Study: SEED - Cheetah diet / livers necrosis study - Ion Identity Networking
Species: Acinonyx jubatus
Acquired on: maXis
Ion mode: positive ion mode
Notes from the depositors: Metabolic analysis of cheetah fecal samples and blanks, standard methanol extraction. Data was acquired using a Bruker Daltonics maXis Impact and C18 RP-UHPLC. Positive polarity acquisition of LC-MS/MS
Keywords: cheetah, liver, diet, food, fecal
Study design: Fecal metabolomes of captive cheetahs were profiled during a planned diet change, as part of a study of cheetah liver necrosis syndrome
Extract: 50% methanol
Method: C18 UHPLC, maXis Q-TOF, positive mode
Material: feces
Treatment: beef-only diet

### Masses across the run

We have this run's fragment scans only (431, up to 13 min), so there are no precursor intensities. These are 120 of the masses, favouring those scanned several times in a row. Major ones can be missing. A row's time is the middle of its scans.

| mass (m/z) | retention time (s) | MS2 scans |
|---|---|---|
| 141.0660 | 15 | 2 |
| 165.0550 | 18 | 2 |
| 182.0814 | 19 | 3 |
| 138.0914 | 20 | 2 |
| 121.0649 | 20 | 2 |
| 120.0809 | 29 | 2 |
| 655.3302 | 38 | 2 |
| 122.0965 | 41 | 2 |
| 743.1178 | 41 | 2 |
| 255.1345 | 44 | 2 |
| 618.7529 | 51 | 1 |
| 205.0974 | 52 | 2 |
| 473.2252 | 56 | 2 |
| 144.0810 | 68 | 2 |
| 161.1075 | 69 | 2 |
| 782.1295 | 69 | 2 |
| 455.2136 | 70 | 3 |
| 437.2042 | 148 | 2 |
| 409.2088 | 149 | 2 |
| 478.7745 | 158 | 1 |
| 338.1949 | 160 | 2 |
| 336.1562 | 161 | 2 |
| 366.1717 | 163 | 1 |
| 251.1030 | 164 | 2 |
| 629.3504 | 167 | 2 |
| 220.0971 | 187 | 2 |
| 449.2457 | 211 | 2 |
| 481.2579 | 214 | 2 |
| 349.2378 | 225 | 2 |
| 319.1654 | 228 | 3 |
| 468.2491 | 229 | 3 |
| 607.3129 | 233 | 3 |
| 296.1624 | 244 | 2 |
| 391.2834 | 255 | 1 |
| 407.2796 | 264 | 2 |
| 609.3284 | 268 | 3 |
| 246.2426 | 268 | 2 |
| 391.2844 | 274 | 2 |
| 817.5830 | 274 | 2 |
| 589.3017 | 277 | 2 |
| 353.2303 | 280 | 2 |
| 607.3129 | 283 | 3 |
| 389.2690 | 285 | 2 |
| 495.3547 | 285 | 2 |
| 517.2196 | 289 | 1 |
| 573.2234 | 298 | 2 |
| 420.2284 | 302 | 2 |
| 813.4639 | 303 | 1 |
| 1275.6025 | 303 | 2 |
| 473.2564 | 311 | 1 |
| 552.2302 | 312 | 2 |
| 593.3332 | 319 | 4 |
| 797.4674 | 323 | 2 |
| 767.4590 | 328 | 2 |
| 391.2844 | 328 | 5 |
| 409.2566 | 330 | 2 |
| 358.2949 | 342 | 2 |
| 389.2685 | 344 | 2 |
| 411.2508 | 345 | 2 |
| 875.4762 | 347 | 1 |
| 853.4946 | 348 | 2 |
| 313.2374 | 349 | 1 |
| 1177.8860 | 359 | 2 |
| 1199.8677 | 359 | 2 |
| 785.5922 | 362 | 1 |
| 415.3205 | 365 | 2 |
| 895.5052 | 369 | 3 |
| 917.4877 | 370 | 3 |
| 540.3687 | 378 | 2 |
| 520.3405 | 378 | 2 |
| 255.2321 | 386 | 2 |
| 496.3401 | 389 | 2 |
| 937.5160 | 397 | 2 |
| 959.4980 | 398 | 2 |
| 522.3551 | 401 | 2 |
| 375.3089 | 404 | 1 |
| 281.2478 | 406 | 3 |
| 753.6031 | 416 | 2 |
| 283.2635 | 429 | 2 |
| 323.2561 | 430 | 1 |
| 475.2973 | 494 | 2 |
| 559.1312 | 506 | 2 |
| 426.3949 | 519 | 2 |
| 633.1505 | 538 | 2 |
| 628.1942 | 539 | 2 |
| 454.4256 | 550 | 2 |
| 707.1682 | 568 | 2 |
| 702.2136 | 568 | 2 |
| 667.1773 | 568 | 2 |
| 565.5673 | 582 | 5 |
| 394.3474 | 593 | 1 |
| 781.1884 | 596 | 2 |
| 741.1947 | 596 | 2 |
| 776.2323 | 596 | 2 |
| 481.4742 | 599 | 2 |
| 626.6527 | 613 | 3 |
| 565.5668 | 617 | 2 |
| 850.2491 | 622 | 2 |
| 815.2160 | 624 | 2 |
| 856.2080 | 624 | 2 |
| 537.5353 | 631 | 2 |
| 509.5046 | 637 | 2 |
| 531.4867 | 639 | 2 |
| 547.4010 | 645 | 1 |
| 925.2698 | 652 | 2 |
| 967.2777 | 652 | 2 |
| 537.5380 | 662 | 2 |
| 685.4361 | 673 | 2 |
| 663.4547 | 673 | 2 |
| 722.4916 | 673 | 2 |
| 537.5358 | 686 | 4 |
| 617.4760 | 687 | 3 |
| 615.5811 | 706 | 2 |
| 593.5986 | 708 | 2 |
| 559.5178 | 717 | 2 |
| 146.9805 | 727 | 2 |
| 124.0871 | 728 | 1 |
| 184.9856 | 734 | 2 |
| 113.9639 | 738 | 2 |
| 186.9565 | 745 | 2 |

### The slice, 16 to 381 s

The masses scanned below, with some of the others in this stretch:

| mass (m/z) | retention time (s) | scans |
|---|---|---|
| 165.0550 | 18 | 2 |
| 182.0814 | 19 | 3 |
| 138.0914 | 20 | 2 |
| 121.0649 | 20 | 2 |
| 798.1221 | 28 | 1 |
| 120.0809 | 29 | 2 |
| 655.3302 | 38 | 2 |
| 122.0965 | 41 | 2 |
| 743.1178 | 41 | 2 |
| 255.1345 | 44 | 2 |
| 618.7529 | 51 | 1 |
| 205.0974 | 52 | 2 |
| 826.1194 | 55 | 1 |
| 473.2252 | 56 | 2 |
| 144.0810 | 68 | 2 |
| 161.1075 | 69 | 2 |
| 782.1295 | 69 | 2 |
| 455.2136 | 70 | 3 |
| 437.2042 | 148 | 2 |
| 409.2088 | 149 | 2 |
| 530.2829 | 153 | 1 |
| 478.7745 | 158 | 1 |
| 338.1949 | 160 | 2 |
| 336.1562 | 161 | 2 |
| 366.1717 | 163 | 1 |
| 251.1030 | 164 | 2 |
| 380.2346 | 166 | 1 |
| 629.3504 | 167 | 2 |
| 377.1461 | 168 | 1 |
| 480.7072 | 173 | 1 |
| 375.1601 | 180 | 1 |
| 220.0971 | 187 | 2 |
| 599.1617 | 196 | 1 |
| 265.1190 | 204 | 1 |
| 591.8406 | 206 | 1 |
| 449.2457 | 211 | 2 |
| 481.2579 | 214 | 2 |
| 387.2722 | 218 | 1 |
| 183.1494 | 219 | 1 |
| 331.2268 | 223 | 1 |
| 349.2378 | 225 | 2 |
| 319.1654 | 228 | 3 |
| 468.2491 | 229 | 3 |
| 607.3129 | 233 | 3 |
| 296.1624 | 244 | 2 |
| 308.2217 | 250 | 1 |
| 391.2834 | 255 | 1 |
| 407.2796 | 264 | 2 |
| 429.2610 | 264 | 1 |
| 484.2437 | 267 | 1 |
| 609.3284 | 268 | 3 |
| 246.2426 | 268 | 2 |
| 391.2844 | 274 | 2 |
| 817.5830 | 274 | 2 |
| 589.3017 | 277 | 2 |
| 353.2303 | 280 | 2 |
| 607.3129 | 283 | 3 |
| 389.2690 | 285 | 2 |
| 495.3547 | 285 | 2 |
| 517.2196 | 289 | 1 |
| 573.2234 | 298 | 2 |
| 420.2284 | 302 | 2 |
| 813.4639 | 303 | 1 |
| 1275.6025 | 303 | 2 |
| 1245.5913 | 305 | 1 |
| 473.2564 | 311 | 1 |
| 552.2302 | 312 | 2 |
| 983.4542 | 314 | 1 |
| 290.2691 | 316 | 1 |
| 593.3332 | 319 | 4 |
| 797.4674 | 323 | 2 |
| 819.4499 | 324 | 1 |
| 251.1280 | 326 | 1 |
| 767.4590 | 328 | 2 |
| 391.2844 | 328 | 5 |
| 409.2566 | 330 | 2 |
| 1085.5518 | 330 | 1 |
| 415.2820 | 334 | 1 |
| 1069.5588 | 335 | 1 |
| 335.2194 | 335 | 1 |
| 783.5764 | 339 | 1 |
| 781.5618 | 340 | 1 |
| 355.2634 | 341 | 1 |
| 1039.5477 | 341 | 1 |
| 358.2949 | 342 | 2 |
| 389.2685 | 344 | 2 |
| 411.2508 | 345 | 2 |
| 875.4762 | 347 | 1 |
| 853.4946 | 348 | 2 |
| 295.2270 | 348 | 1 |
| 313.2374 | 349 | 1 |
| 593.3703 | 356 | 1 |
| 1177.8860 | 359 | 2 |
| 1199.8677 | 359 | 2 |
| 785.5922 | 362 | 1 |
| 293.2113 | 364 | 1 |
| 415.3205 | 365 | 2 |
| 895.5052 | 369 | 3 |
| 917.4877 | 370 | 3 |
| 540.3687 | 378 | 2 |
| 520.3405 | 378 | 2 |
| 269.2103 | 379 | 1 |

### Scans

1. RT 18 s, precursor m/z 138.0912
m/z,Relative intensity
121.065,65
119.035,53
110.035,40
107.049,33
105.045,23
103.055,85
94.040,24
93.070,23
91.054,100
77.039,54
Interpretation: Ion formula C8H12NO+; adduct and structure open. Class: Benzene and substituted derivatives.
Assigned peaks:
  121.065: C8H9O+ (NH3 lost)
  107.049: C7H7O+ (CH5N lost)
  103.055: C8H7+ (H2O + NH3 lost)
  93.070: C7H9+ (CH3NO lost)
  91.054: C7H7+ (CH5NO lost)
  77.039: C6H5+ (C2H7NO lost)

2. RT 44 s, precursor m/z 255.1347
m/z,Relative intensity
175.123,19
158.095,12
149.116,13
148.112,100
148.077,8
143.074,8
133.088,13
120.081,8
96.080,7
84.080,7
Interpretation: C12H19N2O4+; most likely C12H18N2O4 as [M+H]+. No structure assigned.
Assigned peaks:
  175.123: C11H15N2+ (CH4O4 lost)
  148.112: C10H14N+
  148.077: C9H10NO+
  120.081: C8H10N+
  96.080: C6H10N+
  84.080: C5H10N+

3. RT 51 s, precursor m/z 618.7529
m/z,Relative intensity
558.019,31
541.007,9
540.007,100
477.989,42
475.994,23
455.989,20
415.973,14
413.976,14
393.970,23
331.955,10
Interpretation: Reads as inorganic or metal-containing ion.

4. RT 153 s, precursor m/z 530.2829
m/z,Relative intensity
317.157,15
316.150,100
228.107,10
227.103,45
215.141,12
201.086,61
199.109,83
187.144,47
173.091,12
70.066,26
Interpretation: C23H40N5O9+; most likely C23H39N5O9 as [M+H]+. No structure assigned.
Ranked candidates for C23H39N5O9 [M+H]+:
  CCC(C)C(NC(=O)C(N)C(C)O)C(=O)N1CCCC1C(=O)NC(CCC(=O)O)C(=O)NC(C)C(=O)O (in silico): 0.10
  other: 0.90
Assigned peaks:
  317.157: C13H23N3O6+•
  316.150: C13H22N3O6+
  227.103: C10H15N2O4+
  201.086: C6H11N5O3+•
  199.109: C9H15N2O3+
  187.144: C9H19N2O2+
  70.066: C4H8N+

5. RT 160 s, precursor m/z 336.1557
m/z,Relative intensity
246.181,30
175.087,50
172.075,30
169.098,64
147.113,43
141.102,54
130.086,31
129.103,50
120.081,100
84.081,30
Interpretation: Candidate ion formulas, none certain: C16H22N3O5+ 0.52. Top candidate: [M+H]+ of C16H21N3O5. Assuming C16H22N3O5+: assigned ions: 175.087 C10H11N2O+, 172.075 C11H10NO+, 169.098 C8H13N2O2+, 147.113 C6H15N2O2+, 141.102 C7H13N2O+, 130.086 C6H12NO2+, 129.103 C6H13N2O+, 120.081 C8H10N+, 84.081 C5H10N+.

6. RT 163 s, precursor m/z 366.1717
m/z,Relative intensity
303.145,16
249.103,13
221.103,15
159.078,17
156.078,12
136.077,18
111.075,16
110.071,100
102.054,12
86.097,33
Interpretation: By mass alone: 110.071 C5H8N3+. Possible markers: 110.071 (histidine immonium).

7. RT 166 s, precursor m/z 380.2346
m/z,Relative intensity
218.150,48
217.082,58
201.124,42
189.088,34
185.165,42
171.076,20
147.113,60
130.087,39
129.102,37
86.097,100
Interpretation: By mass alone: 147.113 C6H15N2O2+, 130.087 C6H12NO2+, 86.097 C5H12N+. Possible markers: 86.097 (leucine or isoleucine immonium).

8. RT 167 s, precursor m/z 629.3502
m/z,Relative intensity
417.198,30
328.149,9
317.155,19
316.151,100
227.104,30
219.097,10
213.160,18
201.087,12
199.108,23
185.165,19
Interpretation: C28H49N6O10+; most likely C28H48N6O10 as [M+H]+. No structure assigned. Class: Polypeptides.
Assigned peaks:
  417.198: C17H29N4O8+
  316.151: C13H22N3O6+
  227.104: C11H11N6+
  213.160: C11H21N2O2+
  201.087: C8H13N2O4+
  199.108: C9H15N2O3+
  185.165: C10H21N2O+

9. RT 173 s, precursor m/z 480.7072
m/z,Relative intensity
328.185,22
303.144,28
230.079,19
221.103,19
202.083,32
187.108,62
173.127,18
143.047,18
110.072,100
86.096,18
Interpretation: By mass alone: 110.072 C5H8N3+, 86.096 C5H12N+. Possible markers: 110.072 (histidine immonium).

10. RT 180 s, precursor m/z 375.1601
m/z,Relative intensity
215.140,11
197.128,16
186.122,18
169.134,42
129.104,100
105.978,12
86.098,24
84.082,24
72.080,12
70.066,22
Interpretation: By mass alone: 169.134 C9H17N2O+.

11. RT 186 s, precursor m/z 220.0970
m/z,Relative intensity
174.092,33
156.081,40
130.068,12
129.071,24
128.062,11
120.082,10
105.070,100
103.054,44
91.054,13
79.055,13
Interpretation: Ion formula C12H14NO3+; adduct and structure open. Class: Carboxylic acids and derivatives.
Assigned peaks:
  174.092: C11H12NO+ (CH2O2 lost)
  156.081: C11H10N+ (CH2O2 + H2O lost)
  129.071: C10H9+ (C2H5NO3 lost)
  128.062: C10H8+•
  120.082: C8H10N+
  105.070: C8H9+
  103.054: C8H7+
  91.054: C7H7+

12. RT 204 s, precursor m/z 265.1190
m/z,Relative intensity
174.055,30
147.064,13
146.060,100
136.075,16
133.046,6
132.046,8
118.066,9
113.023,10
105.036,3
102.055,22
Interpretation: C13H17N2O4+; most likely C13H16N2O4 as [M+H]+. No structure assigned.
Ranked candidates for C13H16N2O4 [M+H]+:
  methyl 2-acetamido-4-(2-aminophenyl)-4-oxobutanoate, COC(=O)C(CC(=O)c1ccccc1N)NC(C)=O (in silico): 0.19
  other: 0.81
Assigned peaks:
  174.055: C10H8NO2+ (C3H9NO2 lost)
  146.060: C9H8NO+
  136.075: C8H10NO+
  132.046: C8H6NO+
  118.066: C8H8N+
  113.023: C5H5O3+
  102.055: C4H8NO2+

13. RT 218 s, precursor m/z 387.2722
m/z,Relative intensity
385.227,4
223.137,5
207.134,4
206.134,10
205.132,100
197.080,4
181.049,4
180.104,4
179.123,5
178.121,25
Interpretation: Ion formula C20H36N4NaO2+; adduct and structure open.
Assigned peaks:
  205.132: C10H18N2NaO+
  178.121: C9H17NNaO+

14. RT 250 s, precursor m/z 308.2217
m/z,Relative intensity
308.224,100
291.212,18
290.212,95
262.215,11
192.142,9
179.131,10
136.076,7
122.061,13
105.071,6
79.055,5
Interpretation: C18H30NO3+; most likely C18H29NO3 as [M+H]+. No structure assigned.
Ranked candidates for C18H29NO3 [M+H]+:
  1-hydroxy-12-(5-hydroxy-6-methylpyridin-2-yl)dodecan-6-one, Cc1nc(CCCCCCC(=O)CCCCCO)ccc1O: 0.06
  12-(4-hydroxyanilino)dodecanoic acid, O=C(O)CCCCCCCCCCCNc1ccc(O)cc1: 0.04
  O=C(O)CC1(CN2CC3(CCCCC3)CC2=O)CCCCC1: 0.03
  other: 0.87
Assigned peaks:
  308.224: precursor
  290.212: C18H28NO2+ (H2O lost)
  179.131: C11H17NO+•
  136.076: C8H10NO+
  122.061: C7H8NO+
  79.055: C6H7+

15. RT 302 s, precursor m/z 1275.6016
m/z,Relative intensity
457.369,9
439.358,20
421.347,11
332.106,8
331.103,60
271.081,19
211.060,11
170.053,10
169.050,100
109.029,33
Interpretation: [M+H]+ of C61H94O28; probably Soyasaponin Af, CC(=O)OCC1OC(OC2C(O)COC(OC3C(O)C(C)(C)CC4C5=CCC6C7(C)CCC(OC8OC(C(=O)O)C(O)C(O)C8OC8OC(CO)C(O)C(O)C8O)C(C)(CO)C7CCC6(C)C5(C)CCC43C)C2O)C(OC(C)=O)C(OC(C)=O)C1OC(C)=O or a near isomer. Class: Organooxygen compounds.
Assigned peaks:
  457.369: C30H49O3+
  439.358: C30H47O2+
  421.347: C30H45O+
  331.103: C14H19O9+
  271.081: C12H15O7+
  211.060: C10H11O5+
  169.050: C8H9O4+
  109.029: C6H5O2+

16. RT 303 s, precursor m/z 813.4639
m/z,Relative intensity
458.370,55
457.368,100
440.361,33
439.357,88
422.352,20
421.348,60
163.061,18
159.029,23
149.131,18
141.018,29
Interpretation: Tentatively Kudzusaponin SA1, CC1(C)CC2C3=CCC4C5(C)CCC(OC6OC(C(=O)O)C(O)C(O)C6OC6OC(CO)C(O)C(O)C6O)C(C)(CO)C5CCC4(C)C3(C)CCC2(C)C(O)C1O or a related isomer (C42H68O15, [M+H]+).
Ranked candidates for C42H68O15 [M+H]+:
  Kudzusaponin SA1, CC1(C)CC2C3=CCC4C5(C)CCC(OC6OC(C(=O)O)C(O)C(O)C6OC6OC(CO)C(O)C(O)C6O)C(C)(CO)C5CCC4(C)C3(C)CCC2(C)C(O)C1O: 0.35
  CC1(CO)CCC2(CO)C(O)CC3(C)C(=CCC4C5(C)CCC(OC6OC(C(=O)O)C(O)C(OC7OC(CO)C(O)C(O)C7O)C6O)C(C)(C)C5CCC43C)C2C1: 0.04
  CC1(CO)CC(O)C2(C)CCC3(C)C(=CCC4C5(C)CCC(OC6OC(C(=O)O)C(O)C(O)C6OC6OC(CO)C(O)C(O)C6O)C(C)(CO)C5CCC43C)C2C1: 0.04
  other: 0.57
Assigned peaks:
  457.368: C30H49O3+
  439.357: C30H47O2+
  421.348: C30H45O+
  163.061: C6H11O5+
  159.029: C6H7O5+
  141.018: C6H5O4+

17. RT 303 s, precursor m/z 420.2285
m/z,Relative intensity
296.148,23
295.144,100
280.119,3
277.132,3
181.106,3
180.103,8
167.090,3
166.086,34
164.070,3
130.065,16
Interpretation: Best ion formula, uncertain: C25H30N3O3+. Another ion of the same compound would help confirm this.
Assigned peaks:
  295.144: C18H19N2O2+
  166.086: C9H12NO2+
  130.065: C9H8N+

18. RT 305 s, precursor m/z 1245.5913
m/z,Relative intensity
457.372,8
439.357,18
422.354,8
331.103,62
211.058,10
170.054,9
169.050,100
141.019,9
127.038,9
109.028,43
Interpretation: Tentatively Soyasaponin Ah, CC(=O)OCC1OC(OC2C(O)COC(OC3C(O)C(C)(C)CC4C5=CCC6C7(C)CCC(OC8OC(C(=O)O)C(O)C(O)C8OC8OCC(O)C(O)C8O)C(C)(CO)C7CCC6(C)C5(C)CCC43C)C2O)C(OC(C)=O)C(OC(C)=O)C1OC(C)=O or a related isomer (C60H92O27, [M+H]+). Class: Prenol lipids.
Assigned peaks:
  439.357: C30H47O2+
  331.103: C14H19O9+
  169.050: C8H9O4+
  141.019: C6H5O4+
  109.028: C6H5O2+

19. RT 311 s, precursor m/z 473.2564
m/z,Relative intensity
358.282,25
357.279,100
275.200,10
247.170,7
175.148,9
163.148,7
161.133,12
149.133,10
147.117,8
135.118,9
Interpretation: Ion formula C24H41O7S+; adduct and structure open.

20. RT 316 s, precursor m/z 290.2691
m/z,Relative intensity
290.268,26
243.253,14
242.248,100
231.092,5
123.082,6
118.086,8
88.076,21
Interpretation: Best ion formula, uncertain: C16H36NO3+.
Ranked candidates for C16H36NO3 [M]+:
  dodecyl-hydroxy-bis(2-hydroxyethyl)azanium, CCCCCCCCCCCC[N+](O)(CCO)CCO: 0.43
  other: 0.57
Assigned peaks:
  290.268: precursor
  242.248: C15H32NO+ (CH4O2 lost)
  118.086: C5H12NO2+
  88.076: C4H10NO+

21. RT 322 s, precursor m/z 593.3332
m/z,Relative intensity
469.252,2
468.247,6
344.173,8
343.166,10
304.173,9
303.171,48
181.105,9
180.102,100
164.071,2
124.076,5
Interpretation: Tentatively Urobilinogen, CCC1=C(C)C(Cc2[nH]c(Cc3[nH]c(CC4NC(=O)C(C)=C4CC)c(C)c3CCC(=O)O)c(CCC(=O)O)c2C)NC1=O (C33H44N4O6, [M+H]+). Class: Tetrapyrroles and derivatives.
Ranked candidates for C33H44N4O6 [M+H]+:
  Urobilinogen, CCC1=C(C)C(Cc2[nH]c(Cc3[nH]c(CC4NC(=O)C(C)=C4CC)c(C)c3CCC(=O)O)c(CCC(=O)O)c2C)NC1=O: 0.69
  CCC1=C(C)C(Cc2[nH]c(Cc3[nH]c(CC4NC(=O)C(CC)=C4C)c(C)c3CCC(=O)O)c(CCC(=O)O)c2C)NC1=O: 0.06
  other: 0.25
Assigned peaks:
  343.166: C19H23N2O4+
  303.171: C17H23N2O3+
  180.102: C10H14NO2+
  124.076: C7H10NO+

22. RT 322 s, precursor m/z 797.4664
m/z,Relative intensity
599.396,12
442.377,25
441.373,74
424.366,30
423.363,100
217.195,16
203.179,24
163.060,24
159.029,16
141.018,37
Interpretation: Tentatively Soyasaponin III, CC1(C)CC(O)C2(C)CCC3(C)C(=CCC4C5(C)CCC(OC6OC(C(=O)O)C(O)C(O)C6OC6OC(CO)C(O)C(O)C6O)C(C)(CO)C5CCC43C)C2C1 or a related isomer (C42H68O14, [M+H]+). Class: Prenol lipids.
Assigned peaks:
  599.396: C36H55O7+
  441.373: C30H49O2+
  423.363: C30H47O+
  217.195: C16H25+
  203.179: C15H23+
  163.060: C6H11O5+
  159.029: C6H7O5+
  141.018: C6H5O4+

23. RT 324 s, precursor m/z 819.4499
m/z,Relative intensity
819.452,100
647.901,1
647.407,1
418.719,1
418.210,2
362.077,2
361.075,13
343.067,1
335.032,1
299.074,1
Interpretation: Comes out with scan 22, and the two masses fit one molecule, C42H68O14, as [M+H]+ there and [M+Na]+ here. Tentatively Soyasaponin III, CC1(C)CC(O)C2(C)CCC3(C)C(=CCC4C5(C)CCC(OC6OC(C(=O)O)C(O)C(O)C6OC6OC(CO)C(O)C(O)C6O)C(C)(CO)C5CCC43C)C2C1 or a related isomer (C42H68O14, [M+Na]+). Class: Prenol lipids.
Assigned peaks:
  819.452: precursor
  361.075: C12H18NaO11+
  343.067: C14H15O10+
  299.074: C11H16NaO8+

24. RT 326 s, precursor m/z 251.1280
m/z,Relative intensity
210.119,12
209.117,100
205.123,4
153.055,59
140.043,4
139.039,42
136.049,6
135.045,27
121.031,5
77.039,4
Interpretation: C14H19O4+; most likely C14H18O4 as [M+H]+. No structure assigned.
Assigned peaks:
  209.117: C12H17O3+ (C2H2O lost)
  205.123: C13H17O2+ (CH2O2 lost)
  153.055: C8H9O3+ (C6H10O lost)
  139.039: C7H7O3+
  135.045: C8H7O2+

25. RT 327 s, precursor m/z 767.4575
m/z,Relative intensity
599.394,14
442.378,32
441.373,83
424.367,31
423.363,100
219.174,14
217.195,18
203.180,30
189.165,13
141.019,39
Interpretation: [M+H]+ of C41H66O13; probably Soyasaponin IV, CC1(C)CC(O)C2(C)CCC3(C)C(=CCC4C5(C)CCC(OC6OC(C(=O)O)C(O)C(O)C6OC6OCC(O)C(O)C6O)C(C)(CO)C5CCC43C)C2C1 or a near isomer.
Ranked candidates for C41H66O13 [M+H]+:
  Soyasaponin IV, CC1(C)CC(O)C2(C)CCC3(C)C(=CCC4C5(C)CCC(OC6OC(C(=O)O)C(O)C(O)C6OC6OCC(O)C(O)C6O)C(C)(CO)C5CCC43C)C2C1: 0.31
  CC1(C)CC(O)C2(C)CCC3(C)C(=CCC4C5(C)CCC(OC6OC(C(=O)O)C(O)C(O)C6OC6OC(CO)C(O)C6O)C(C)(CO)C5CCC43C)C2C1: 0.05
  other: 0.64
Assigned peaks:
  599.394: C36H55O7+
  441.373: C30H49O2+
  423.363: C30H47O+
  219.174: C15H23O+
  217.195: C16H25+
  203.180: C15H23+
  189.165: C14H21+
  141.019: C6H5O4+

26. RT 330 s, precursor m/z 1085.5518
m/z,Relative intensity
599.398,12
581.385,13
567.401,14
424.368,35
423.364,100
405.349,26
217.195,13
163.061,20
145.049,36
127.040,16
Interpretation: Tentatively CC1=C(O)C(=O)CC(OC2CC(C)(C)CC3C4=CCC5C6(C)CCC(OC7OC(C(=O)O)C(O)C(O)C7OC7OC(CO)C(O)C(O)C7OC7OC(CO)C(O)C(O)C7O)C(C)(CO)C6CCC5(C)C4(C)CCC23C)O1 or a related isomer (C54H84O22, [M+H]+). Class: Prenol lipids.
Assigned peaks:
  599.398: C36H55O7+
  423.364: C30H47O+
  217.195: C16H25+
  163.061: C6H11O5+
  145.049: C6H9O4+
  127.040: C6H7O3+

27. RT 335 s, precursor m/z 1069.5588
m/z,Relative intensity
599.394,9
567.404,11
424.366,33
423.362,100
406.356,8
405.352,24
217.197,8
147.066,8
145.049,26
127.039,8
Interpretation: [M+H]+ of C54H84O21; probably Soyasaponin bg, CC1=C(O)C(=O)CC(OC2CC(C)(C)CC3C4=CCC5C6(C)CCC(OC7OC(C(=O)O)C(O)C(O)C7OC7OC(CO)C(O)C(O)C7OC7OC(C)C(O)C(O)C7O)C(C)(CO)C6CCC5(C)C4(C)CCC23C)O1 or a near isomer.
Assigned peaks:
  599.394: C36H55O7+
  423.362: C30H47O+
  405.352: C30H45+
  147.066: C6H11O4+
  145.049: C6H9O4+
  127.039: C6H7O3+

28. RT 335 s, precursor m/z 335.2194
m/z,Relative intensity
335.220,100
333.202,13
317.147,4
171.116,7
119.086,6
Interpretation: Best ion formula, uncertain: C18H32NaO4+.

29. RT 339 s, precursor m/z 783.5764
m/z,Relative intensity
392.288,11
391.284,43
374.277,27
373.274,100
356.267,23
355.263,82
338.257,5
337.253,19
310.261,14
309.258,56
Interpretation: Tentatively CC(CCC(=O)O)C1CCC2C3C(O)CC4CC(OC(=O)CCC(C)C5CCC6C7C(O)CC8CC(O)CCC8(C)C7CC(O)C56C)CCC4(C)C3CCC12C or a related isomer (C48H78O8, [M+H]+). This scan alone may not settle the call.
Ranked candidates for C48H78O8 [M+H]+:
  CC(CCC(=O)O)C1CCC2C3C(O)CC4CC(OC(=O)CCC(C)C5CCC6C7C(O)CC8CC(O)CCC8(C)C7CC(O)C56C)CCC4(C)C3CCC12C: 0.27
  CC(CCC(=O)OC1CCC2(C)C(C1)CC(O)C1C2CC(O)C2(C)C(C(C)CCC(=O)O)CCC12)C1CCC2C3CCC4CC(O)CCC4(C)C3CC(O)C12C: 0.07
  CC(CCC(=O)OC1CCC2(C)C(C1)CC(O)C1C2CC(O)C2(C)C(C(C)CCC(=O)O)CCC12)C1CCC2C3C(O)CC4CC(O)CCC4(C)C3CCC12C: 0.05
  other: 0.61
Assigned peaks:
  391.284: C24H39O4+
  373.274: C24H37O3+
  355.263: C24H35O2+
  337.253: C24H33O+
  309.258: C23H33+

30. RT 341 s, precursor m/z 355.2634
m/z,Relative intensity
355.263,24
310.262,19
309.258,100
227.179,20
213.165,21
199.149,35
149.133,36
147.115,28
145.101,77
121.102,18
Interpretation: Ion formula C24H35O2+; adduct and structure open. Class: Steroids and steroid derivatives. May be an in-source fragment.
Assigned peaks:
  355.263: precursor
  309.258: C23H33+ (CH2O2 lost)
  227.179: C17H23+
  199.149: C15H19+
  149.133: C11H17+
  145.101: C11H13+
  121.102: C9H13+

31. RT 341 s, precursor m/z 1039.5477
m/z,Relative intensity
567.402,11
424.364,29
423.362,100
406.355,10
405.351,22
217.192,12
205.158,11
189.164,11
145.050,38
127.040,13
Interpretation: Tentatively 3-Rha(1-2)Ara(1-2)GluA-22-DDMP Soyasaponenol B (NMR), CC1=C(O)C(=O)CC(OC2CC(C)(C)CC3C4=CCC5C6(C)CCC(OC7OC(C(=O)O)C(O)C(O)C7OC7OCC(O)C(O)C7OC7OC(C)C(O)C(O)C7O)C(C)(CO)C6CCC5(C)C4(C)CCC23C)O1 or a related isomer (C53H82O20, [M+H]+). Class: Organooxygen compounds. Another ion of the same compound would help confirm this.
Assigned peaks:
  423.362: C30H47O+
  405.351: C30H45+
  189.164: C14H21+
  145.050: C6H9O4+
  127.040: C6H7O3+

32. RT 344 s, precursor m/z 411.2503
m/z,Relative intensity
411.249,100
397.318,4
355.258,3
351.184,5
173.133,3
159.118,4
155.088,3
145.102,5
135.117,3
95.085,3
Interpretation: Best ion formula, uncertain: C24H36NaO4+.

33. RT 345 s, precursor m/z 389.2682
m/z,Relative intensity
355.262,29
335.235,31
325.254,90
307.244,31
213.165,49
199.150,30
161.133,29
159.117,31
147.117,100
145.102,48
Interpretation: Tentatively 3,12-Diketocholanic acid, CC(CCC(=O)O)C1CCC2C3CCC4CC(=O)CCC4(C)C3CC(=O)C12C (C24H36O4, [M+H]+). Class: Steroids and steroid derivatives.
Ranked candidates for C24H36O4 [M+H]+:
  3,12-Diketocholanic acid, CC(CCC(=O)O)C1CCC2C3CCC4CC(=O)CCC4(C)C3CC(=O)C12C: 0.67
  7,12-Dioxo-5beta-cholan-24-oic acid, CC(CCC(=O)O)C1CCC2C3C(=O)CC4CCCCC4(C)C3CC(=O)C12C: 0.03
  other: 0.30
Assigned peaks:
  325.254: C23H33O+ (CH2O2 + H2O lost)
  213.165: C16H21+
  161.133: C12H17+
  159.117: C12H15+
  147.117: C11H15+
  145.102: C11H13+

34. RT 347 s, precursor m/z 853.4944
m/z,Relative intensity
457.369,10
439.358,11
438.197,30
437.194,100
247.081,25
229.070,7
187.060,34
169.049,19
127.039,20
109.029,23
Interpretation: C45H73O15+; most likely C45H72O15 as [M+H]+. No structure assigned. Class: Prenol lipids.
Assigned peaks:
  457.369: C30H49O3+
  439.358: C30H47O2+
  247.081: C10H15O7+
  187.060: C8H11O5+
  169.049: C8H9O4+
  127.039: C6H7O3+
  109.029: C6H5O2+

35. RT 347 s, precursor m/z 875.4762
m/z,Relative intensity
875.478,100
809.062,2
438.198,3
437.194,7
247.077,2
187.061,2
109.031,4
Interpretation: Elutes with scan 34, and the two masses fit one molecule, C45H72O15, as [M+H]+ there and [M+Na]+ here. The ion is then C45H72NaO15+.
Assigned peaks:
  875.478: precursor
  437.194: C24H30NaO6+

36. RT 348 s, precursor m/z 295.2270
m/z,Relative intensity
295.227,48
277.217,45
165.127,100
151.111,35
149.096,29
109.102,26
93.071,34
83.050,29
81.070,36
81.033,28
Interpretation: Ion formula C18H31O3+; adduct and structure open.
Assigned peaks:
  295.227: precursor
  277.217: C18H29O2+ (H2O lost)
  165.127: C11H17O+
  151.111: C10H15O+
  149.096: C10H13O+
  93.071: C7H9+
  83.050: C5H7O+
  81.070: C6H9+
  81.033: C5H5O+

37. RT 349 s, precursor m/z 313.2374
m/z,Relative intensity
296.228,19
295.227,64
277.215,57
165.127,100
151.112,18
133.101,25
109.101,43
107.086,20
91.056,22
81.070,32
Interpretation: C18H33O4+; most likely C18H32O4 as [M+H]+. No structure assigned.
Assigned peaks:
  295.227: C18H31O3+ (H2O lost)
  165.127: C11H17O+
  151.112: C10H15O+
  133.101: C10H13+
  109.101: C8H13+
  107.086: C8H11+
  81.070: C6H9+

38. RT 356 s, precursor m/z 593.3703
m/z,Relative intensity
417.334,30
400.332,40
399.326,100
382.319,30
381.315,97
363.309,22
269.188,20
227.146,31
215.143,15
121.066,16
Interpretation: By mass alone: 121.066 C8H9O+.

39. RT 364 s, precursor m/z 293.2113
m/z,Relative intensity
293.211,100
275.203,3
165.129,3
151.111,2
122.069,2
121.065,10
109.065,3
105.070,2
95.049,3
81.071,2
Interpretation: Ion formula C18H29O3+; adduct and structure open.
Assigned peaks:
  293.211: precursor
  151.111: C10H15O+
  121.065: C8H9O+
  109.065: C7H9O+
  105.070: C8H9+
  95.049: C6H7O+
  81.071: C6H9+

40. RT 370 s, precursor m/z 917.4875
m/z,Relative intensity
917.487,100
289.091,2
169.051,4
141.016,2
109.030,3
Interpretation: Best ion formula, uncertain: C47H74NaO16+. This scan alone may not settle the call.

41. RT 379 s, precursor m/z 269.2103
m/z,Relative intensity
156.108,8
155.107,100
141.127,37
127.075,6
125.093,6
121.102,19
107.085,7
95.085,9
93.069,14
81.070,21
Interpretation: Best ion formula, uncertain: C16H29O3+.
Assigned peaks:
  155.107: C9H15O2+
  141.127: C9H17O+
  127.075: C7H11O2+
  121.102: C9H13+
  107.085: C8H11+
  95.085: C7H11+
  93.069: C7H9+
  81.070: C6H9+

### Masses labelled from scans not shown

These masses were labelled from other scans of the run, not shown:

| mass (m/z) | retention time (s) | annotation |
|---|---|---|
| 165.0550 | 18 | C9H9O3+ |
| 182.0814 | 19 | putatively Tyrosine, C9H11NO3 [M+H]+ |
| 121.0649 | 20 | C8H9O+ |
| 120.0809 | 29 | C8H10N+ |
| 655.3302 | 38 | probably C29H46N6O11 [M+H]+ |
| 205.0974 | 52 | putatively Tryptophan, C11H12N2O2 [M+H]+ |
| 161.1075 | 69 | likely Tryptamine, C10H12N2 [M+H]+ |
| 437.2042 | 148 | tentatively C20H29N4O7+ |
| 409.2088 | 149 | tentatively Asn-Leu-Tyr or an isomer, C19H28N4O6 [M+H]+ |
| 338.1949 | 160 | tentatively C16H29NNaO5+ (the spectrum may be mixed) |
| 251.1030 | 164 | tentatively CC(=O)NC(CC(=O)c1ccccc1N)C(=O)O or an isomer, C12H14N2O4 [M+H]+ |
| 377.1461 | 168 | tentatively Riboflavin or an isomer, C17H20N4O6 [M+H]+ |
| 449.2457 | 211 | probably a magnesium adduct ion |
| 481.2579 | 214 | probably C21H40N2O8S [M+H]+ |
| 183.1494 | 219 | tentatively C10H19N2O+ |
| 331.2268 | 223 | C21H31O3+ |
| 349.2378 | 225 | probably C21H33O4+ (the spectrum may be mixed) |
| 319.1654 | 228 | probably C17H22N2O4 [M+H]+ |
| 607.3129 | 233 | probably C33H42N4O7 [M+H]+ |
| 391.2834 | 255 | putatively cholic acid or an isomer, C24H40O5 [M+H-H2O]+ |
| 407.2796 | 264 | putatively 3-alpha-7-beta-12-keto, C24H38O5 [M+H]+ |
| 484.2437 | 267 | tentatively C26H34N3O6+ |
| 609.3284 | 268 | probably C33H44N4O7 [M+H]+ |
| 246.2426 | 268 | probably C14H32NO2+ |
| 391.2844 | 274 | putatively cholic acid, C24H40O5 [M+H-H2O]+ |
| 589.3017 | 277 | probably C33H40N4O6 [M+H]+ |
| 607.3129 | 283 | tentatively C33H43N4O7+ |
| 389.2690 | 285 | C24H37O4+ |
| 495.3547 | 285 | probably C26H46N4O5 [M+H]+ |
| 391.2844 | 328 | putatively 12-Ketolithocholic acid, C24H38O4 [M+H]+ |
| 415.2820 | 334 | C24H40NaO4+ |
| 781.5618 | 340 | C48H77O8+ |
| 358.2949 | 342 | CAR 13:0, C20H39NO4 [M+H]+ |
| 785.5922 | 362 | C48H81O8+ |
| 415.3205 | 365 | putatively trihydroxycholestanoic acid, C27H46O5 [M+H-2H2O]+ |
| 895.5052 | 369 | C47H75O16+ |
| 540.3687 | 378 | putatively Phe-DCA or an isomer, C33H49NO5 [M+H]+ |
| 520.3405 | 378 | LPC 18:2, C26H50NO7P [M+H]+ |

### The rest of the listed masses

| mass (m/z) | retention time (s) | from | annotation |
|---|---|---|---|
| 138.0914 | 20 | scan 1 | C8H12NO+ |
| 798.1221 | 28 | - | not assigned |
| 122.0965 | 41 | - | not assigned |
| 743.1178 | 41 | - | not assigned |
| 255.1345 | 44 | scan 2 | probably C12H18N2O4 [M+H]+ |
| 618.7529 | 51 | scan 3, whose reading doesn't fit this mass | not assigned |
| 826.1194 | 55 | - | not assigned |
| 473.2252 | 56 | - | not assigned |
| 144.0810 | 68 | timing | probably [M+H-NH3]+ of the molecule that gives 161.1075 (likely Tryptamine) |
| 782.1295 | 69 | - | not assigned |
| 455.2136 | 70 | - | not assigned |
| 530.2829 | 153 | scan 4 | probably C23H39N5O9 [M+H]+ |
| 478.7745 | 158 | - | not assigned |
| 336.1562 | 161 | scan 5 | not assigned |
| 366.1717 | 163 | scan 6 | not assigned |
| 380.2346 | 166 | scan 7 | not assigned |
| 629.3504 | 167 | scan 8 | probably C28H48N6O10 [M+H]+ |
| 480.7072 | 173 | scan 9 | not assigned |
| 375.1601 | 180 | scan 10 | not assigned |
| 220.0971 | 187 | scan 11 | C12H14NO3+ |
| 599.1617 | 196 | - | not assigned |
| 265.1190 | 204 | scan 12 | probably C13H16N2O4 [M+H]+ |
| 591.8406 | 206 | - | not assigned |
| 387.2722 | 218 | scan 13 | C20H36N4NaO2+ |
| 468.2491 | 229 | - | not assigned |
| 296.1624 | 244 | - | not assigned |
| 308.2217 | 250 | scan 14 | probably C18H29NO3 [M+H]+ |
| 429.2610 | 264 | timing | probably [M+Na]+ of the molecule that gives 407.2796 (putatively 3-alpha-7-beta-12-keto) |
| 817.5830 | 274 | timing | probably [2M+H]+ of the molecule that gives 391.2844 (putatively cholic acid) |
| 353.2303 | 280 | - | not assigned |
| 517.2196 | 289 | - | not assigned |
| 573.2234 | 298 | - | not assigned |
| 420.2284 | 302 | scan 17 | tentatively C25H30N3O3+ |
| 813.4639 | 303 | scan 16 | tentatively Kudzusaponin SA1 or an isomer, C42H68O15 [M+H]+ |
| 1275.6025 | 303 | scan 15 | likely Soyasaponin Af or an isomer, C61H94O28 [M+H]+ |
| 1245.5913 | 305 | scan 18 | tentatively Soyasaponin Ah or an isomer, C60H92O27 [M+H]+ |
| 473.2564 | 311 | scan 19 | probably C24H41O7S+ |
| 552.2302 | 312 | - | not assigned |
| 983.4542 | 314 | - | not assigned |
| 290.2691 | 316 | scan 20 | tentatively C16H36NO3+ |
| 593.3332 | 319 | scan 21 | tentatively Urobilinogen, C33H44N4O6 [M+H]+ |
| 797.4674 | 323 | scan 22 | tentatively Soyasaponin III or an isomer, C42H68O14 [M+H]+ |
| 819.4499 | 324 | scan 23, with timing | probably [M+Na]+ of the molecule that gives 797.4674 (tentatively Soyasaponin III or an isomer) |
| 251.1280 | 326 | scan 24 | probably C14H18O4 [M+H]+ |
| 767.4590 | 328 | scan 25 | likely Soyasaponin IV or an isomer, C41H66O13 [M+H]+ |
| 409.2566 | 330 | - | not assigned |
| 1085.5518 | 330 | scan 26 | tentatively CC1=C(O)C(=O)CC(OC2CC(C)(C)CC3C4=CCC5C6(C)CCC(OC7OC(C(=O)O)C(O)C(O)C7OC7OC(CO)C(O)C(O)C7OC7OC(CO)C(O)C(O)C7O)C(C)(CO)C6CCC5(C)C4(C)CCC23C)O1 or an isomer, C54H84O22 [M+H]+ |
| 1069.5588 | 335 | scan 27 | likely Soyasaponin bg or an isomer, C54H84O21 [M+H]+ |
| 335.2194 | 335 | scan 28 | tentatively C18H32NaO4+ |
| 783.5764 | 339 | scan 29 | tentatively CC(CCC(=O)O)C1CCC2C3C(O)CC4CC(OC(=O)CCC(C)C5CCC6C7C(O)CC8CC(O)CCC8(C)C7CC(O)C56C)CCC4(C)C3CCC12C or an isomer, C48H78O8 [M+H]+ |
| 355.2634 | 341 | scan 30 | C24H35O2+ |
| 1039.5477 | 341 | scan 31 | tentatively 3-Rha(1-2)Ara(1-2)GluA-22-DDMP Soyasaponenol B (NMR) or an isomer, C53H82O20 [M+H]+ |
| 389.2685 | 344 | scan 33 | tentatively 3,12-Diketocholanic acid, C24H36O4 [M+H]+ |
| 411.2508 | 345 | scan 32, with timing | probably [M+Na]+ of the molecule that gives 389.2685 (tentatively 3,12-Diketocholanic acid) |
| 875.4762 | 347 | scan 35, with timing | probably [M+Na]+ of the molecule that gives 853.4946 (C45H72O15) |
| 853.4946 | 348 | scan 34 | probably C45H72O15 [M+H]+ |
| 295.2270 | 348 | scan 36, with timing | probably [M+H-H2O]+ of the molecule that gives 313.2374 (C18H32O4) |
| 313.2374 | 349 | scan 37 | probably C18H32O4 [M+H]+ |
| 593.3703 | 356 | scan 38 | not assigned |
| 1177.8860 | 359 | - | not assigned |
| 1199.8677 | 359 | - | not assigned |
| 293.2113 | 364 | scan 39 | C18H29O3+ |
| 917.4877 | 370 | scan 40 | tentatively C47H74NaO16+ |
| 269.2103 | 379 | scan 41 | tentatively C16H29O3+ |

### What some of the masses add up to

- At 69 s, 2 masses probably come from one molecule, likely Tryptamine (C10H12N2): 161.1075 [M+H]+ and 144.0810 [M+H-NH3]+.
- At 264 s, 2 masses probably come from one molecule, putatively 3-alpha-7-beta-12-keto (C24H38O5): 407.2796 [M+H]+ and 429.2610 [M+Na]+.
- At 274 s, 2 masses probably come from one molecule, putatively cholic acid (C24H40O5): 391.2844 [M+H-H2O]+ and 817.5830 [2M+H]+.
- At 323 s, 2 masses probably come from one molecule, tentatively Soyasaponin III or an isomer (C42H68O14): 797.4674 [M+H]+ and 819.4499 [M+Na]+.
- At 344 s, 2 masses probably come from one molecule, tentatively 3,12-Diketocholanic acid (C24H36O4): 389.2685 [M+H]+ and 411.2508 [M+Na]+.
- At 348 s, 2 masses probably come from one molecule, C45H72O15: 853.4946 [M+H]+ and 875.4762 [M+Na]+.
- At 349 s, 2 masses probably come from one molecule, C18H32O4: 313.2374 [M+H]+ and 295.2270 [M+H-H2O]+.